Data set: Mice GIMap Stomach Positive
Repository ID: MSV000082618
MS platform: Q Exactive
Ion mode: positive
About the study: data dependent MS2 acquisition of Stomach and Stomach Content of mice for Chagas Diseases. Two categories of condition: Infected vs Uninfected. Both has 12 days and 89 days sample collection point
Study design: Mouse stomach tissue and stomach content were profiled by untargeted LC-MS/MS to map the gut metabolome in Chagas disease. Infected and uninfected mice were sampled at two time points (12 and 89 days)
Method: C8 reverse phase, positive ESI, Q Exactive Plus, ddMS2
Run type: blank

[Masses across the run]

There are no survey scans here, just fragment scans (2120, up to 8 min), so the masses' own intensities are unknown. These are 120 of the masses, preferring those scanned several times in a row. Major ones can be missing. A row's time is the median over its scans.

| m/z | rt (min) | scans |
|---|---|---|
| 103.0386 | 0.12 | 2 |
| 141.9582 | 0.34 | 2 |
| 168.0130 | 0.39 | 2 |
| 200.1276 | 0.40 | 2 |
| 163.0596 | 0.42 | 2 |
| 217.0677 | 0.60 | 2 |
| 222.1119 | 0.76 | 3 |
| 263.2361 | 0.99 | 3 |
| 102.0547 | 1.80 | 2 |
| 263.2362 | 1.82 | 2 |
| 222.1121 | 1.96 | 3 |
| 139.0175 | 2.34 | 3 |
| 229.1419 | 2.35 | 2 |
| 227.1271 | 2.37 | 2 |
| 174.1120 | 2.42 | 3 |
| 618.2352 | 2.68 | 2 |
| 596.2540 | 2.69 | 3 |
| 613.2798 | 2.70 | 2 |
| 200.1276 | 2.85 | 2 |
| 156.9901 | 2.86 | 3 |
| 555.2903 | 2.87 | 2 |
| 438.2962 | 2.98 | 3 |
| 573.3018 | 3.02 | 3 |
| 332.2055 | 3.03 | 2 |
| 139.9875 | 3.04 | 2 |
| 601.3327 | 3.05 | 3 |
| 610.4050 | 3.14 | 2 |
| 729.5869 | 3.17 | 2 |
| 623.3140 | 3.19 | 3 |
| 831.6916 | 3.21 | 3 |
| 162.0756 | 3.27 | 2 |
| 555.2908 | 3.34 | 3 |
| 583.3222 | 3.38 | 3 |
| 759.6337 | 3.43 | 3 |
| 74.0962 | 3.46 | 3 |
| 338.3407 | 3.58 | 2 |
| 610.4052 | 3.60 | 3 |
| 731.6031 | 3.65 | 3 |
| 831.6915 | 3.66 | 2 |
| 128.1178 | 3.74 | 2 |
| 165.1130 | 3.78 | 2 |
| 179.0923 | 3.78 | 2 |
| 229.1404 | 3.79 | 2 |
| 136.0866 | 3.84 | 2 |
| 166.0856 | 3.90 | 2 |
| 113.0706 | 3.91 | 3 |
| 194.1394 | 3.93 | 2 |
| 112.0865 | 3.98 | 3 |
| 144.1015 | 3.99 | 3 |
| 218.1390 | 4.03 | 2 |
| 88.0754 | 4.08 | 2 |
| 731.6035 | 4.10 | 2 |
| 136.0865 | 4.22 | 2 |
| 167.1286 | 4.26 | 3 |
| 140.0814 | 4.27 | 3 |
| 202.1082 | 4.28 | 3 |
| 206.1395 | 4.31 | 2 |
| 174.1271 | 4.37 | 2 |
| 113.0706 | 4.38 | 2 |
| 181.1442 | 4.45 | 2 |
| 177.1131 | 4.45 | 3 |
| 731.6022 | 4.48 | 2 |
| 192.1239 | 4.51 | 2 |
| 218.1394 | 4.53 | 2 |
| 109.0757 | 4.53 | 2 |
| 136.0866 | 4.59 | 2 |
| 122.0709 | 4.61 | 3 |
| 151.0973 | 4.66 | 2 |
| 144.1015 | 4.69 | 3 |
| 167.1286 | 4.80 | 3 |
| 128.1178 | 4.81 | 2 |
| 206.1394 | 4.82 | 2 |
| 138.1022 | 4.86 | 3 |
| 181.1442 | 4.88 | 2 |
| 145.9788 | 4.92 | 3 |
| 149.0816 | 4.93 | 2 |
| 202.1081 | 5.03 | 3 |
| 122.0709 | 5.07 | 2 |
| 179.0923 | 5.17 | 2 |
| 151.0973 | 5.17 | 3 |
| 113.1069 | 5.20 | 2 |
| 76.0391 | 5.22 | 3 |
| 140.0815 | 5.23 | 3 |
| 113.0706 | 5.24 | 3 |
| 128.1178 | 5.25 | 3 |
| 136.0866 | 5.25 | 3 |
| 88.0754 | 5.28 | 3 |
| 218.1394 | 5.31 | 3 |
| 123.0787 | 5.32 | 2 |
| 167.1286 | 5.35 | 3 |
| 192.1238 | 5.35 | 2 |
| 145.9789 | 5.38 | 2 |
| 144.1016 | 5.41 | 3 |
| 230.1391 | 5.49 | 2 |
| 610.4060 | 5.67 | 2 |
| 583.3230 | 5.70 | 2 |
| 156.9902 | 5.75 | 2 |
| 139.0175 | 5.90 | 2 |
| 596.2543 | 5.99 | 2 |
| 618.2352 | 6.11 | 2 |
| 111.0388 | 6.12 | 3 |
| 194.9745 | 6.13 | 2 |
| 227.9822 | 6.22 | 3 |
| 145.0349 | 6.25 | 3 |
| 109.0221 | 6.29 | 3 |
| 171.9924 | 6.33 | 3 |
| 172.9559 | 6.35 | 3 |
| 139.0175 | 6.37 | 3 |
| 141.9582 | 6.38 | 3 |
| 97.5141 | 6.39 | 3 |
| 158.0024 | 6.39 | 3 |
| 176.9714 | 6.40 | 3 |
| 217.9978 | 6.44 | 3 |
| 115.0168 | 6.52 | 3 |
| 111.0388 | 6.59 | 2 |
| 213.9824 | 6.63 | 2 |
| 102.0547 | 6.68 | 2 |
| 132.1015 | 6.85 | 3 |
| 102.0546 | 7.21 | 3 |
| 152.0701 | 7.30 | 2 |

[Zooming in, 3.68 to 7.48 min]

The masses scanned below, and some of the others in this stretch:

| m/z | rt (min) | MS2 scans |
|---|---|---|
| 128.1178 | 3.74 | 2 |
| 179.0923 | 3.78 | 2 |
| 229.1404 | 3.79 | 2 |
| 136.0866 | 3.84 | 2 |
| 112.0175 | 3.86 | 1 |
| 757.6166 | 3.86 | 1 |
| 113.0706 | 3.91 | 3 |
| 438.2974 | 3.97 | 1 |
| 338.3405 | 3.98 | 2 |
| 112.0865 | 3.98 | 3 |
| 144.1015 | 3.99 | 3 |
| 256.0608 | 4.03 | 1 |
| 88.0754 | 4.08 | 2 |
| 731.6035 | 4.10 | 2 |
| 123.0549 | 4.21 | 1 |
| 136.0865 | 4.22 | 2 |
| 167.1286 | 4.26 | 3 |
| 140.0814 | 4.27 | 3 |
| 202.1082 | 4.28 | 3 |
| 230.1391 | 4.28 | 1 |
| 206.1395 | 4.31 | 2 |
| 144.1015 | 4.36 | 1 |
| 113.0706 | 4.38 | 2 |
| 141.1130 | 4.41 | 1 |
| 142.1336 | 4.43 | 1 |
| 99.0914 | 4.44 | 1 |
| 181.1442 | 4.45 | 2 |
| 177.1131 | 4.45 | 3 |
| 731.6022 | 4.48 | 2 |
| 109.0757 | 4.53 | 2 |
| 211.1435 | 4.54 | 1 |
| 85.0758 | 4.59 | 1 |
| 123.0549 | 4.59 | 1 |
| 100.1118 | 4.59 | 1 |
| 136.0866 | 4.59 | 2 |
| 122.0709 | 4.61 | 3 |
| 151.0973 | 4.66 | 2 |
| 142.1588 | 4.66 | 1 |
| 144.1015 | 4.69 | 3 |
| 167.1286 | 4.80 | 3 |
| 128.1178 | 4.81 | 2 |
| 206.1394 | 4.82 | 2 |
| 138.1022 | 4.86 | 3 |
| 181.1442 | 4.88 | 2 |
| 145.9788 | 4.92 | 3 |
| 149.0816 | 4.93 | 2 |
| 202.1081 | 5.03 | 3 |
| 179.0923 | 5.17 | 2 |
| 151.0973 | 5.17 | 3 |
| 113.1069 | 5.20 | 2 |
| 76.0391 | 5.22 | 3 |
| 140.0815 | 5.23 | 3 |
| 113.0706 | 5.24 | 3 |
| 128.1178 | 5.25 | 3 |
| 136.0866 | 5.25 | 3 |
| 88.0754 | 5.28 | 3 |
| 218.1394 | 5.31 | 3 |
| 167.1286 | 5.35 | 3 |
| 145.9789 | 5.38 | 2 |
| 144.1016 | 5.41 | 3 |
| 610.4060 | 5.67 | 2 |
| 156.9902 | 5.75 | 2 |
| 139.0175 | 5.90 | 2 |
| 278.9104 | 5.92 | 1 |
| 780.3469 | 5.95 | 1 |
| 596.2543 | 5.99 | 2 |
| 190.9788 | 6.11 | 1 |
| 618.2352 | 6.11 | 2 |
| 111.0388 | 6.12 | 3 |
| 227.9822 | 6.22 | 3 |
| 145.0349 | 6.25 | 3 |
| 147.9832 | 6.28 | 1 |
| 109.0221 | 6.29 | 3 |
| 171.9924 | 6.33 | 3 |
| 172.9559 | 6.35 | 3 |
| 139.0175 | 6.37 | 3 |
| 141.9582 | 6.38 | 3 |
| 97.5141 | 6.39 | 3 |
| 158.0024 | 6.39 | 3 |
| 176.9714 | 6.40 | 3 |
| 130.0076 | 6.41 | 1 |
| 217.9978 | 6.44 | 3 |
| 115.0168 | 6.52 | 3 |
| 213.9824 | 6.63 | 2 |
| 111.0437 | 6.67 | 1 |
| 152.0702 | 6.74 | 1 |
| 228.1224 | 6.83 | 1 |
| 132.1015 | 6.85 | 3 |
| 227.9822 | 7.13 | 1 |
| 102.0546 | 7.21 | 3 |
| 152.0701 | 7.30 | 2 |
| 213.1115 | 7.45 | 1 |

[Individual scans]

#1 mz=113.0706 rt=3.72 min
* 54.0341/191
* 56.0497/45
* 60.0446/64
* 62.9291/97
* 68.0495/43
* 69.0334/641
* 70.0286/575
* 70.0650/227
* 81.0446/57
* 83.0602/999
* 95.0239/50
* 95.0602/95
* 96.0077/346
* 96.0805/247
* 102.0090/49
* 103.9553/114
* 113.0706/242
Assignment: C5H9N2O+; most likely C5H8N2O as [M+H]+. No structure assigned.
Assigned peaks:
- 54.0341 = C3H4N+ (loss of C2H5NO)
- 56.0497 = C3H6N+ (loss of C2H3NO)
- 60.0446 = C2H6NO+ (loss of C3H3N)
- 68.0495 = C4H6N+ (loss of CH3NO)
- 69.0334 = C4H5O+ (loss of CH4N2)
- 70.0286 = C3H4NO+ (loss of C2H5N)
- 70.0650 = C4H8N+ (loss of HNCO)
- 81.0446 = C4H5N2+ (loss of CH4O)
- 83.0602 = C4H7N2+ (loss of CH2O)
- 95.0602 = C5H7N2+ (loss of H2O)
- 113.0706 = C5H9N2O+ (precursor)
Possible structures for C5H8N2O [M+H]+ (probability):
- 2H-pyrimidin-1-ylmethanol, OCN1C=CC=NC1: 0.13
- something else: 0.87

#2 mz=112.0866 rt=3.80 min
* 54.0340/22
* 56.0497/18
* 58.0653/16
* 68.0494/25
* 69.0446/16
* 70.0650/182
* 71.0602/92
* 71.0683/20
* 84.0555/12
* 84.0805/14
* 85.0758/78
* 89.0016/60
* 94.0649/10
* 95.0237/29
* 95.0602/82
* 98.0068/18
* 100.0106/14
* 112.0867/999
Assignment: Ion formula C5H10N3+; adduct and structure open.
Assigned peaks:
- 54.0340 = C3H4N+ (loss of C2H6N2)
- 56.0497 = C3H6N+ (loss of C2H4N2)
- 58.0653 = C3H8N+ (loss of C2H2N2)
- 68.0494 = C4H6N+ (loss of CH4N2)
- 69.0446 = C3H5N2+ (loss of C2H5N)
- 70.0650 = C4H8N+ (loss of CH2N2)
- 71.0602 = C3H7N2+ (loss of C2H3N)
- 84.0555 = C3H6N3+ (loss of C2H4)
- 85.0758 = C4H9N2+ (loss of HCN)
- 95.0602 = C5H7N2+ (loss of NH3)
- 112.0867 = C5H10N3+ (precursor)

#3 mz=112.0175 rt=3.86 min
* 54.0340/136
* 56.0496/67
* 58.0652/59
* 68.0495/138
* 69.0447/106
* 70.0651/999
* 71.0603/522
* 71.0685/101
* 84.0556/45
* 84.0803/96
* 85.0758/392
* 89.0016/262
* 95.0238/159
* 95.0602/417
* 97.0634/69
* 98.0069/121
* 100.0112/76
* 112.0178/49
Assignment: No confident match or formula.

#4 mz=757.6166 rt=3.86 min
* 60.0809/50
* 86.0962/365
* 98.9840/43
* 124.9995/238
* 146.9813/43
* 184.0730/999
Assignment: [M+H]+ of SM 38:2;O2, C43H85N2O6P.
Assigned peaks:
- 60.0809 = C3H10N+
- 86.0962 = C5H12N+
- 98.9840 = H4O4P+
- 124.9995 = C2H6O4P+
- 184.0730 = C5H15NO4P+

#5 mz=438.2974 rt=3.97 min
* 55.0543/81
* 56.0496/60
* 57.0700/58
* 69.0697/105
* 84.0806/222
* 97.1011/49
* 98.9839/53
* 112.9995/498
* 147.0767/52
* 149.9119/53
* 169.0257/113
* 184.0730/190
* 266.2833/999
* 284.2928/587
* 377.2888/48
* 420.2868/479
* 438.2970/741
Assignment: Ion formula C21H45NO6P+; adduct and structure open.
Assigned peaks:
- 55.0543 = C4H7+
- 56.0496 = C3H6N+
- 57.0700 = C4H9+
- 69.0697 = C5H9+
- 84.0806 = C5H10N+
- 97.1011 = C7H13+
- 98.9839 = H4O4P+
- 112.9995 = CH6O4P+
- 169.0257 = C4H10O5P+
- 184.0730 = C5H15NO4P+
- 266.2833 = C18H36N+
- 420.2868 = C21H43NO5P+ (loss of H2O)
- 438.2970 = C21H45NO6P+ (precursor)

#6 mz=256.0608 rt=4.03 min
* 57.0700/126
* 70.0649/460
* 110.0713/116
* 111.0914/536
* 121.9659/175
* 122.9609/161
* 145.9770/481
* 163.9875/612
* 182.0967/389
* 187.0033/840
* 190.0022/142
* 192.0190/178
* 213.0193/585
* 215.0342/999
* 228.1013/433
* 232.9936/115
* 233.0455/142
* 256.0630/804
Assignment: Probably not a sample metabolite as such: iron adduct ion, FeC8H16N4O2+.

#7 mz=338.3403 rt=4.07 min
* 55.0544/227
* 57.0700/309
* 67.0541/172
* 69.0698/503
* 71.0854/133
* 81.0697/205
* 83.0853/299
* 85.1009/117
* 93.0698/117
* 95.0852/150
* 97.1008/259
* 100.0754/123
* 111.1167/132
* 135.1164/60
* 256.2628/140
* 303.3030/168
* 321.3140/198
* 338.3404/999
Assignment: C22H44NO+; most likely C22H43NO as [M+H]+. No structure assigned. Class: Fatty Acyls. This scan alone may not settle the call.
Assigned peaks:
- 55.0544 = C4H7+
- 57.0700 = C4H9+
- 67.0541 = C5H7+
- 69.0698 = C5H9+
- 71.0854 = C5H11+
- 81.0697 = C6H9+
- 83.0853 = C6H11+
- 85.1009 = C6H13+
- 93.0698 = C7H9+
- 95.0852 = C7H11+
- 97.1008 = C7H13+
- 100.0754 = C5H10NO+
- 111.1167 = C8H15+
- 135.1164 = C10H15+
- 256.2628 = C16H34NO+ (loss of C6H10)
- 303.3030 = C22H39+ (loss of H2O + NH3)
- 321.3140 = C22H41O+ (loss of NH3)
- 338.3404 = C22H44NO+ (precursor)

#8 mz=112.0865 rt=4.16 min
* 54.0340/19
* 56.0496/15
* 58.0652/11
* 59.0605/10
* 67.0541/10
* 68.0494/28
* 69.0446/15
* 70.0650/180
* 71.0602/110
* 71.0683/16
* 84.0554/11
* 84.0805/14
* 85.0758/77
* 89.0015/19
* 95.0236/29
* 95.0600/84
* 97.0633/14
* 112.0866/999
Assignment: Ion formula C5H10N3+; adduct and structure open.
Assigned peaks:
- 54.0340 = C3H4N+ (loss of C2H6N2)
- 56.0496 = C3H6N+ (loss of C2H4N2)
- 58.0652 = C3H8N+ (loss of C2H2N2)
- 59.0605 = C2H7N2+ (loss of C3H3N)
- 68.0494 = C4H6N+ (loss of CH4N2)
- 69.0446 = C3H5N2+ (loss of C2H5N)
- 70.0650 = C4H8N+ (loss of CH2N2)
- 71.0602 = C3H7N2+ (loss of C2H3N)
- 84.0554 = C3H6N3+ (loss of C2H4)
- 85.0758 = C4H9N2+ (loss of HCN)
- 95.0600 = C5H7N2+ (loss of NH3)
- 112.0866 = C5H10N3+ (precursor)

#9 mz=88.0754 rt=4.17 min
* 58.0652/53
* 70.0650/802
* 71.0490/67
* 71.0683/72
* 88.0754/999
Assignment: C4H10NO+; most likely C4H9NO as [M+H]+. No structure assigned.
Assigned peaks:
- 58.0652 = C3H8N+ (loss of CH2O)
- 70.0650 = C4H8N+ (loss of H2O)
- 71.0490 = C4H7O+ (loss of NH3)
- 88.0754 = C4H10NO+ (precursor)
Possible structures for C4H9NO [M+H]+ (probability):
- 2-(1-Aziridinyl)ethanol, OCCN1CC1: 0.09
- pyrrolidin-3-ol, OC1CCNC1: 0.04
- something else: 0.87

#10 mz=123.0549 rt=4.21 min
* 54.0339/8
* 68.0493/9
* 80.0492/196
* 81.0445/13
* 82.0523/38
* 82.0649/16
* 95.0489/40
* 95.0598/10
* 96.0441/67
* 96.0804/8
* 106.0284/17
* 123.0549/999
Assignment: [M+H]+ of C6H6N2O. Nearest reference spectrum Nicotinamide, NC(=O)c1cccnc1; the fit is partial, so an isomer is as likely. (Organoheterocyclic compounds / Pyridines and derivatives).
Assigned peaks:
- 68.0493 = C4H6N+ (loss of C2HNO)
- 80.0492 = C5H6N+ (loss of HNCO)
- 95.0598 = C5H7N2+ (loss of CO)
- 96.0441 = C5H6NO+ (loss of HCN)
- 106.0284 = C6H4NO+ (loss of NH3)
- 123.0549 = C6H7N2O+ (precursor)

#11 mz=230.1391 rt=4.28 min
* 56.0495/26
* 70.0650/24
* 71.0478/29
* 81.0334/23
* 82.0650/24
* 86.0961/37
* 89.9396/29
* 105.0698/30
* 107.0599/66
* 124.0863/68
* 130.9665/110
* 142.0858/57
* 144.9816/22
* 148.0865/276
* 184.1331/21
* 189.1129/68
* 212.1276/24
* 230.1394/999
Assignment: C12H16N5+; most likely C12H15N5 as [M+H]+. No structure assigned.
Assigned peaks:
- 56.0495 = C3H6N+
- 70.0650 = C4H8N+
- 82.0650 = C5H8N+
- 86.0961 = C5H12N+
- 105.0698 = C8H9+
- 107.0599 = C6H7N2+
- 124.0863 = C6H10N3+
- 148.0865 = C8H10N3+ (loss of C4H6N2)
- 189.1129 = C10H13N4+ (loss of C2H3N)
- 230.1394 = C12H16N5+ (precursor)

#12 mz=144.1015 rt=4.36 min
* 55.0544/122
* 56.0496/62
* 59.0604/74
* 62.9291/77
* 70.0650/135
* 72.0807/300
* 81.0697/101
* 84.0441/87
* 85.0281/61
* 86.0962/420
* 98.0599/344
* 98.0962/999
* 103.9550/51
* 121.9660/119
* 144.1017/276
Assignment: Ion formula C7H14NO2+; adduct and structure open.
Assigned peaks:
- 55.0544 = C4H7+ (loss of C3H7NO2)
- 56.0496 = C3H6N+ (loss of C4H8O2)
- 70.0650 = C4H8N+ (loss of C3H6O2)
- 72.0807 = C4H10N+ (loss of C3H4O2)
- 81.0697 = C6H9+ (loss of CH5NO2)
- 84.0441 = C4H6NO+ (loss of C3H8O)
- 85.0281 = C4H5O2+ (loss of C3H9N)
- 86.0962 = C5H12N+ (loss of C2H2O2)
- 98.0599 = C5H8NO+ (loss of C2H6O)
- 98.0962 = C6H12N+ (loss of CH2O2)
- 144.1017 = C7H14NO2+ (precursor)

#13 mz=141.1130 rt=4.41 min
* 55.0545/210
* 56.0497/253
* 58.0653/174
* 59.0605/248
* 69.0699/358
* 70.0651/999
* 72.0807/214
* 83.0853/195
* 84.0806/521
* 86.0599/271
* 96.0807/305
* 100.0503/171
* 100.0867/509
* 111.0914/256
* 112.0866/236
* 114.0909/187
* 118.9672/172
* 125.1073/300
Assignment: Ion formula C6H13N4+; adduct and structure open.
Assigned peaks:
- 55.0545 = C4H7+ (loss of C2H6N4)
- 56.0497 = C3H6N+ (loss of C3H7N3)
- 58.0653 = C3H8N+ (loss of C3H5N3)
- 59.0605 = C2H7N2+ (loss of C4H6N2)
- 70.0651 = C4H8N+ (loss of C2H5N3)
- 72.0807 = C4H10N+ (loss of C2H3N3)
- 84.0806 = C5H10N+ (loss of CH3N3)
- 100.0867 = C4H10N3+ (loss of C2H3N)
- 112.0866 = C5H10N3+ (loss of CH3N)

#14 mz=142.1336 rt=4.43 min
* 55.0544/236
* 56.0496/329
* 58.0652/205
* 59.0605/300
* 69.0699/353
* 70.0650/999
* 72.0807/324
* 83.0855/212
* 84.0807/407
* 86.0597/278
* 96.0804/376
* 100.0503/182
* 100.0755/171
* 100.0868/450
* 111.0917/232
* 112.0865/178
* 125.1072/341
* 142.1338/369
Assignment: Ion formula C7H16N3+; adduct and structure open.
Assigned peaks:
- 55.0544 = C4H7+ (loss of C3H9N3)
- 56.0496 = C3H6N+ (loss of C4H10N2)
- 58.0652 = C3H8N+ (loss of C4H8N2)
- 59.0605 = C2H7N2+ (loss of C5H9N)
- 69.0699 = C5H9+ (loss of C2H7N3)
- 70.0650 = C4H8N+ (loss of C3H8N2)
- 72.0807 = C4H10N+ (loss of C3H6N2)
- 83.0855 = C6H11+ (loss of CH5N3)
- 84.0807 = C5H10N+ (loss of C2H6N2)
- 96.0804 = C6H10N+ (loss of CH6N2)
- 100.0868 = C4H10N3+ (loss of C3H6)
- 111.0917 = C6H11N2+ (loss of CH5N)
- 112.0865 = C5H10N3+ (loss of C2H6)
- 125.1072 = C7H13N2+ (loss of NH3)
- 142.1338 = C7H16N3+ (precursor)

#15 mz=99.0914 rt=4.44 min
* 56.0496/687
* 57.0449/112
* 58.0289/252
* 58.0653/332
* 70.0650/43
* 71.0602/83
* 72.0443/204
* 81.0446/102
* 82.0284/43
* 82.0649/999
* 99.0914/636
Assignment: Ion formula C5H11N2+; adduct and structure open.
Assigned peaks:
- 56.0496 = C3H6N+ (loss of C2H5N)
- 57.0449 = C2H5N2+ (loss of C3H6)
- 58.0653 = C3H8N+ (loss of C2H3N)
- 70.0650 = C4H8N+ (loss of CH3N)
- 71.0602 = C3H7N2+ (loss of C2H4)
- 82.0649 = C5H8N+ (loss of NH3)
- 99.0914 = C5H11N2+ (precursor)

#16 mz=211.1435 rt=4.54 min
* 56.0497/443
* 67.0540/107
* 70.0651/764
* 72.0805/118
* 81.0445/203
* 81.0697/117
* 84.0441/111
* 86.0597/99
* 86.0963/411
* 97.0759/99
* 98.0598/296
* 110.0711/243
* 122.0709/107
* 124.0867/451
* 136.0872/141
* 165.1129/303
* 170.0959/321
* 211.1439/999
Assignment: Best ion formula, uncertain: C11H19N2O2+.
Assigned peaks:
- 56.0497 = C3H6N+
- 67.0540 = C5H7+
- 70.0651 = C4H8N+
- 72.0805 = C4H10N+
- 81.0445 = C4H5N2+
- 81.0697 = C6H9+
- 84.0441 = C4H6NO+
- 86.0597 = C4H8NO+
- 86.0963 = C5H12N+
- 97.0759 = C5H9N2+
- 98.0598 = C5H8NO+
- 136.0872 = C9H12O+•
- 211.1439 = C11H19N2O2+ (precursor)

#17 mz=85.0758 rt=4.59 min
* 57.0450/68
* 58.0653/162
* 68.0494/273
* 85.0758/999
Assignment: Ion formula C4H9N2+; adduct and structure open.
Assigned peaks:
- 57.0450 = C2H5N2+ (loss of C2H4)
- 58.0653 = C3H8N+ (loss of HCN)
- 68.0494 = C4H6N+ (loss of NH3)
- 85.0758 = C4H9N2+ (precursor)
Possible structures for C4H8N2 [M+H]+ (probability):
- 4-aminobutanenitrile, N#CCCCN: 0.11
- 3,4-dihydro-2H-pyrrol-5-amine, NC1=NCCC1: 0.04
- something else: 0.85

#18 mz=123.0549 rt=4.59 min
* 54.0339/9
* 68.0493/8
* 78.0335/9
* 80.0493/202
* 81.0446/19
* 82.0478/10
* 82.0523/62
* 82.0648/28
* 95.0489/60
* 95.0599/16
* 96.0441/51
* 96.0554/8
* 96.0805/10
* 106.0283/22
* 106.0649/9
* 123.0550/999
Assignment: [M+H]+ of C6H6N2O. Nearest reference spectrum Nicotinamide, NC(=O)c1cccnc1; the fit is partial, so an isomer is as likely. (Organoheterocyclic compounds / Pyridines and derivatives).
Assigned peaks:
- 68.0493 = C4H6N+ (loss of C2HNO)
- 78.0335 = C5H4N+ (loss of CH3NO)
- 80.0493 = C5H6N+ (loss of HNCO)
- 95.0599 = C5H7N2+ (loss of CO)
- 96.0441 = C5H6NO+ (loss of HCN)
- 106.0283 = C6H4NO+ (loss of NH3)
- 123.0550 = C6H7N2O+ (precursor)

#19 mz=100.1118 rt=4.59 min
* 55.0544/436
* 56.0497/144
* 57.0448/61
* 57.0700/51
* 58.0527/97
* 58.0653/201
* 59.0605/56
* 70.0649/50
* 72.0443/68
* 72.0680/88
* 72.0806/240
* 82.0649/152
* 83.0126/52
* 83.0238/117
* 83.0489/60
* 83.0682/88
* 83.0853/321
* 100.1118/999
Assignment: C6H14N+; most likely C6H13N as [M+H]+. No structure assigned.
Assigned peaks:
- 55.0544 = C4H7+ (loss of C2H7N)
- 56.0497 = C3H6N+ (loss of C3H8)
- 57.0700 = C4H9+ (loss of C2H5N)
- 58.0653 = C3H8N+ (loss of C3H6)
- 70.0649 = C4H8N+ (loss of C2H6)
- 72.0806 = C4H10N+ (loss of C2H4)
- 83.0853 = C6H11+ (loss of NH3)
- 100.1118 = C6H14N+ (precursor)

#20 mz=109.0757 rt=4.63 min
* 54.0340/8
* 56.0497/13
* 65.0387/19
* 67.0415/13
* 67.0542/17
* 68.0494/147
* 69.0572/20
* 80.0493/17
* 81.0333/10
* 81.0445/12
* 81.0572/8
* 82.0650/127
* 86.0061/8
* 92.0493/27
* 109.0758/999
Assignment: Ion formula C6H9N2+; adduct and structure open. Class: Organonitrogen compounds.
Assigned peaks:
- 54.0340 = C3H4N+ (loss of C3H5N)
- 56.0497 = C3H6N+ (loss of C3H3N)
- 65.0387 = C5H5+ (loss of CH4N2)
- 67.0542 = C5H7+ (loss of CH2N2)
- 68.0494 = C4H6N+ (loss of C2H3N)
- 80.0493 = C5H6N+ (loss of CH3N)
- 81.0445 = C4H5N2+ (loss of C2H4)
- 82.0650 = C5H8N+ (loss of HCN)
- 92.0493 = C6H6N+ (loss of NH3)
- 109.0758 = C6H9N2+ (precursor)

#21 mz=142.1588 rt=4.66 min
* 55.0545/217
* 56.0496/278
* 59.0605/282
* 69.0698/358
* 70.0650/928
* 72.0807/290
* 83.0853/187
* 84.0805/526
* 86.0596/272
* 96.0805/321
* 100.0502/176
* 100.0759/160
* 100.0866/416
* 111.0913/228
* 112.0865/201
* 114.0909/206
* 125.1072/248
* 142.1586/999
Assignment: Ion formula C9H20N+; adduct and structure open.

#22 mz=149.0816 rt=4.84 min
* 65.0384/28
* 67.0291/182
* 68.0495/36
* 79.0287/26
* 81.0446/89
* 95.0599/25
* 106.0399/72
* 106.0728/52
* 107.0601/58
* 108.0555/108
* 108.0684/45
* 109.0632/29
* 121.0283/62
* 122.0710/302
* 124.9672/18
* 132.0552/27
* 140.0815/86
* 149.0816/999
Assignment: Ion formula C7H9N4+; adduct and structure open.
Assigned peaks:
- 65.0384 = C5H5+ (loss of C2H4N4)
- 67.0291 = C3H3N2+ (loss of C4H6N2)
- 68.0495 = C4H6N+ (loss of C3H3N3)
- 79.0287 = C4H3N2+ (loss of C3H6N2)
- 81.0446 = C4H5N2+ (loss of C3H4N2)
- 95.0599 = C5H7N2+ (loss of C2H2N2)
- 106.0399 = C5H4N3+ (loss of C2H5N)
- 107.0601 = C6H7N2+ (loss of CH2N2)
- 108.0555 = C5H6N3+ (loss of C2H3N)
- 108.0684 = C6H8N2+•
- 122.0710 = C6H8N3+ (loss of HCN)
- 132.0552 = C7H6N3+ (loss of NH3)
- 149.0816 = C7H9N4+ (precursor)

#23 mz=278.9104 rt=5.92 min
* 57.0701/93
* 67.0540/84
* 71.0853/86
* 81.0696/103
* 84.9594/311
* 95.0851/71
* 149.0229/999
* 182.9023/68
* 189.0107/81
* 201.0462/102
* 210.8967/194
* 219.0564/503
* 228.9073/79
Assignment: Low-mass fragments fit 71.0853 C5H11+, 67.0540 C5H7+, 57.0701 C4H9+.

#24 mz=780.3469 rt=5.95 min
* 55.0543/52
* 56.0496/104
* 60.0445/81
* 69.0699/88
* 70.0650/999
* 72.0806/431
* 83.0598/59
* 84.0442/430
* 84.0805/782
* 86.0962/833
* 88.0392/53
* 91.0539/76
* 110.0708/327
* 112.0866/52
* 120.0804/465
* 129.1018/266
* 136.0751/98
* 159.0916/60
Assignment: Low-mass fragments fit 159.0916 C10H11N2+, 136.0751 C8H10NO+, 129.1018 C6H13N2O+, 120.0804 C8H10N+, 112.0866 C5H10N3+, 110.0708 C5H8N3+, 91.0539 C7H7+, 88.0392 C3H6NO2+, 86.0962 C5H12N+, 84.0805 C5H10N+, 84.0442 C4H6NO+, 83.0598 C4H7N2+, 72.0806 C4H10N+, 70.0650 C4H8N+, 69.0699 C5H9+, 60.0445 C2H6NO+, 56.0496 C3H6N+, 55.0543 C4H7+. Commonly read as 120.0804 (phenylalanine immonium), 110.0708 (histidine immonium), 86.0962 (leucine or isoleucine immonium), though other structures fit.

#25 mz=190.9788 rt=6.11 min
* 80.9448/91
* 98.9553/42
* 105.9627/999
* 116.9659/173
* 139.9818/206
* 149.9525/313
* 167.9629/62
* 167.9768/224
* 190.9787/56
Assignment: Likely inorganic or metal-containing ion.

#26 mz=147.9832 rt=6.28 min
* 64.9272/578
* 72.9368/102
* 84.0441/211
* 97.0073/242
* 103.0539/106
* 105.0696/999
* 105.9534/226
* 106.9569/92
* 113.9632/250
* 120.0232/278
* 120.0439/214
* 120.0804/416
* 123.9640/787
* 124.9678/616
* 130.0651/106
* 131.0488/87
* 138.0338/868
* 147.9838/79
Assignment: Likely inorganic or metal-containing ion.

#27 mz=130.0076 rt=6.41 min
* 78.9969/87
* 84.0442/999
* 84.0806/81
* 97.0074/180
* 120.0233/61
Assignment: Unassigned.

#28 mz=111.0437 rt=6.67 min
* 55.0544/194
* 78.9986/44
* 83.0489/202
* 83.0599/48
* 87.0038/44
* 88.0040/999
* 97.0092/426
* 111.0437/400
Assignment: C6H7O2+; most likely C6H6O2 as [M+H]+. No structure assigned. Some main peaks are unassigned, so the spectrum may be mixed.

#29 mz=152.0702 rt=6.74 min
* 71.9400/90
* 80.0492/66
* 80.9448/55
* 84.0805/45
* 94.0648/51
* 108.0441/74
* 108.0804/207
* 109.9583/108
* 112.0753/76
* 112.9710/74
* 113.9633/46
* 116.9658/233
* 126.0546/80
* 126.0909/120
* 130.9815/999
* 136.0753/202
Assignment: Ion formula C8H10NO2+; adduct and structure open. This scan alone may not settle the call. Some main peaks are unassigned, so the spectrum may be mixed.

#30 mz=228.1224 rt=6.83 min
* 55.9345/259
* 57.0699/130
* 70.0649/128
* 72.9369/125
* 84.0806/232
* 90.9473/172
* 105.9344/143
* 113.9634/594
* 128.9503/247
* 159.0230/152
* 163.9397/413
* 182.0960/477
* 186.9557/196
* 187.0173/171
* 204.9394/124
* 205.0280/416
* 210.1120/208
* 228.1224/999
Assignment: Best ion formula, uncertain: C11H18NO4+. This spectrum alone may not be enough to confirm it.

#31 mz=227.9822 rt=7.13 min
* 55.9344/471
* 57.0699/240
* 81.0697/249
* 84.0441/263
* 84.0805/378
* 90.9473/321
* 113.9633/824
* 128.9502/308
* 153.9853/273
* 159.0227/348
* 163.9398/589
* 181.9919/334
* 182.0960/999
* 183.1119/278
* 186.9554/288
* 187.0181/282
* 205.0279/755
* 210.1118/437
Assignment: Probably not a sample metabolite as such: iron adduct ion, FeC6H8N2O4+.

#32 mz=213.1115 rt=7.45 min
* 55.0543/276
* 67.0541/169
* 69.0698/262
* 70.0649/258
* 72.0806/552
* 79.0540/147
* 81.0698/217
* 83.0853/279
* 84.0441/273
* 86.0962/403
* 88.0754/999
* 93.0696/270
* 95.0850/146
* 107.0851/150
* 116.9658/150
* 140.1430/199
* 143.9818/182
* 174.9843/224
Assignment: Mass differences fit C5H8O4 to 81.0698, C6H10O4 to 67.0541. Low-mass fragments fit 107.0851 C8H11+, 95.0850 C7H11+, 93.0696 C7H9+, 88.0754 C4H10NO+, 83.0853 C6H11+, 81.0698 C6H9+, 79.0540 C6H7+, 72.0806 C4H10N+, 70.0649 C4H8N+, 69.0698 C5H9+, 67.0541 C5H7+, 55.0543 C4H7+. Commonly read as 70.0649 (proline immonium), though other structures fit.

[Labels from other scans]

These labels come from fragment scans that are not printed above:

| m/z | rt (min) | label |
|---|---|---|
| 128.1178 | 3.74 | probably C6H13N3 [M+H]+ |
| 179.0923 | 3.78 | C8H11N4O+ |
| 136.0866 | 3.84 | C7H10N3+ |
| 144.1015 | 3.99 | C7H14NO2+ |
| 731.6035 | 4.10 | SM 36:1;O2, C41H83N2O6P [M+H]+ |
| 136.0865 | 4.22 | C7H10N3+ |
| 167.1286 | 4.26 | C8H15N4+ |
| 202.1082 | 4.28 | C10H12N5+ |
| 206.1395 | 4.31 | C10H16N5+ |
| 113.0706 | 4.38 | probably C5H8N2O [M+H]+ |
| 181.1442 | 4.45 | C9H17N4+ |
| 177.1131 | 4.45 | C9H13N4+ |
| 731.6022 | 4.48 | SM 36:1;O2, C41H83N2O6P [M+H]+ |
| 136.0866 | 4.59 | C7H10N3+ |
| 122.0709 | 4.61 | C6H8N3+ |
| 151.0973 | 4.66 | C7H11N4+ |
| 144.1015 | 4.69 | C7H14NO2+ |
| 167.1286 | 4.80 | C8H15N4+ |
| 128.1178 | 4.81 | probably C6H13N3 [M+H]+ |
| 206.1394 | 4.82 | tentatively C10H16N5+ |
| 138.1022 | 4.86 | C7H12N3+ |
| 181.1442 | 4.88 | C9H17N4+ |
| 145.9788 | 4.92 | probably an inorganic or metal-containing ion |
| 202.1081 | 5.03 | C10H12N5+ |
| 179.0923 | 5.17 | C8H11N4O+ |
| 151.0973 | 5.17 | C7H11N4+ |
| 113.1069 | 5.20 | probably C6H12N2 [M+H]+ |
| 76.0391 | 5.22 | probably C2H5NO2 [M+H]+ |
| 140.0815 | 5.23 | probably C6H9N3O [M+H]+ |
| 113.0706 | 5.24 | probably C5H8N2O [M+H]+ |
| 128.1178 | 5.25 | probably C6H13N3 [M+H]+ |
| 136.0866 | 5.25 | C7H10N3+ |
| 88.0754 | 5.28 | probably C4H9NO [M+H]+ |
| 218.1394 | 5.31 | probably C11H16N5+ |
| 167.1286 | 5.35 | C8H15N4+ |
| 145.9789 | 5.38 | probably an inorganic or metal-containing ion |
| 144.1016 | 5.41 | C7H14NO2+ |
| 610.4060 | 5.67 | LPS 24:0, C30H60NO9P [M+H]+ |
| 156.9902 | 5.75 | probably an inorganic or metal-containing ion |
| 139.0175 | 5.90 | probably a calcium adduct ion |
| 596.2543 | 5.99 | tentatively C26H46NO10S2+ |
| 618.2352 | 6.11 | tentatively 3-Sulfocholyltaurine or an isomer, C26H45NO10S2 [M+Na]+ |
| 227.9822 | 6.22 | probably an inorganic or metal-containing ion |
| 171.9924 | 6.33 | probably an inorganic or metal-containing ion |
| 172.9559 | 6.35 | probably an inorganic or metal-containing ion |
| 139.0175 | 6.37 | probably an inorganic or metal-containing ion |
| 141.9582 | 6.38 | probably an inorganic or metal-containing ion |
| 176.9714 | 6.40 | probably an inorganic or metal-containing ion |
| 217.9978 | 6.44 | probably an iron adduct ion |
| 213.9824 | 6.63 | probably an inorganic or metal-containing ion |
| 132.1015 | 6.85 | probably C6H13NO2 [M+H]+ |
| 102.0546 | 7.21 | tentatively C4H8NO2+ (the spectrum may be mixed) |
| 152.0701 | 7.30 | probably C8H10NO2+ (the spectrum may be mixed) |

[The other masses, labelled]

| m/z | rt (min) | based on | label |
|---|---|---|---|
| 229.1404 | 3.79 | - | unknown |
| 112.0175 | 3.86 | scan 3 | unknown |
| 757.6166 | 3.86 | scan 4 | SM 38:2;O2, C43H85N2O6P [M+H]+ |
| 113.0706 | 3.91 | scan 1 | probably C5H8N2O [M+H]+ |
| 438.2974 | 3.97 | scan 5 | C21H45NO6P+ |
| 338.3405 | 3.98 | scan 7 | probably C22H43NO [M+H]+ |
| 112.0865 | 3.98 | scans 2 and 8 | C5H10N3+ |
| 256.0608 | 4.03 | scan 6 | probably an iron adduct ion |
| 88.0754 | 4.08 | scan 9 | probably C4H9NO [M+H]+ |
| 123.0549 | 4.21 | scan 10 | tentatively Nicotinamide or an isomer, C6H6N2O [M+H]+ |
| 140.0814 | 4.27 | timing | probably [M+NH4]+ of the molecule that gives 123.0549 (tentatively Nicotinamide or an isomer) |
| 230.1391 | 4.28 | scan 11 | probably C12H15N5 [M+H]+ |
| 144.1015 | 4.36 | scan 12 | C7H14NO2+ |
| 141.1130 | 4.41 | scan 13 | C6H13N4+ |
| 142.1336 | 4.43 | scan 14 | C7H16N3+ |
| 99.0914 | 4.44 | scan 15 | C5H11N2+ |
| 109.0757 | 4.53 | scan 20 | C6H9N2+ |
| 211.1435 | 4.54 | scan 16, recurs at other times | tentatively C11H19N2O2+ (perhaps background, or a peak's tail) |
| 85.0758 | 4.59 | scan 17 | C4H9N2+ |
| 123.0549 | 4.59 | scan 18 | tentatively Nicotinamide or an isomer, C6H6N2O [M+H]+ |
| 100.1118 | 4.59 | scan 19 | probably C6H13N [M+H]+ |
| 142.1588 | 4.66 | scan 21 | probably C9H20N+ |
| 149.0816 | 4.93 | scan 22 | C7H9N4+ |
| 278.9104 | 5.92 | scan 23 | unknown |
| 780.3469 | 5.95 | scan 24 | unknown |
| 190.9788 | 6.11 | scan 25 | probably an inorganic or metal-containing ion |
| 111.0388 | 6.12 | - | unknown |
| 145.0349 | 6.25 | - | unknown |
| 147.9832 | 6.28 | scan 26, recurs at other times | probably an inorganic or metal-containing ion (perhaps background, or a peak's tail) |
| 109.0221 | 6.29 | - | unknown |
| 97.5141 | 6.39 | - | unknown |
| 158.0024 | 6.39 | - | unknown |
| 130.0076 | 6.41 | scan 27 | unknown |
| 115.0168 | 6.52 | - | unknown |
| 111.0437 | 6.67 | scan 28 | probably C6H6O2 [M+H]+ (the spectrum may be mixed) |
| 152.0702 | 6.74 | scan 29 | probably C8H10NO2+ (the spectrum may be mixed) |
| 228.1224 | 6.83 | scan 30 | tentatively C11H18NO4+ |
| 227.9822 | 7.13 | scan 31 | probably an iron adduct ion |
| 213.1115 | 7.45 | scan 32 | unknown |

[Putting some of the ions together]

- At 4.21 min, 2 masses probably come from one molecule, tentatively Nicotinamide or an isomer (C6H6N2O): 123.0549 [M+H]+ and 140.0814 [M+NH4]+.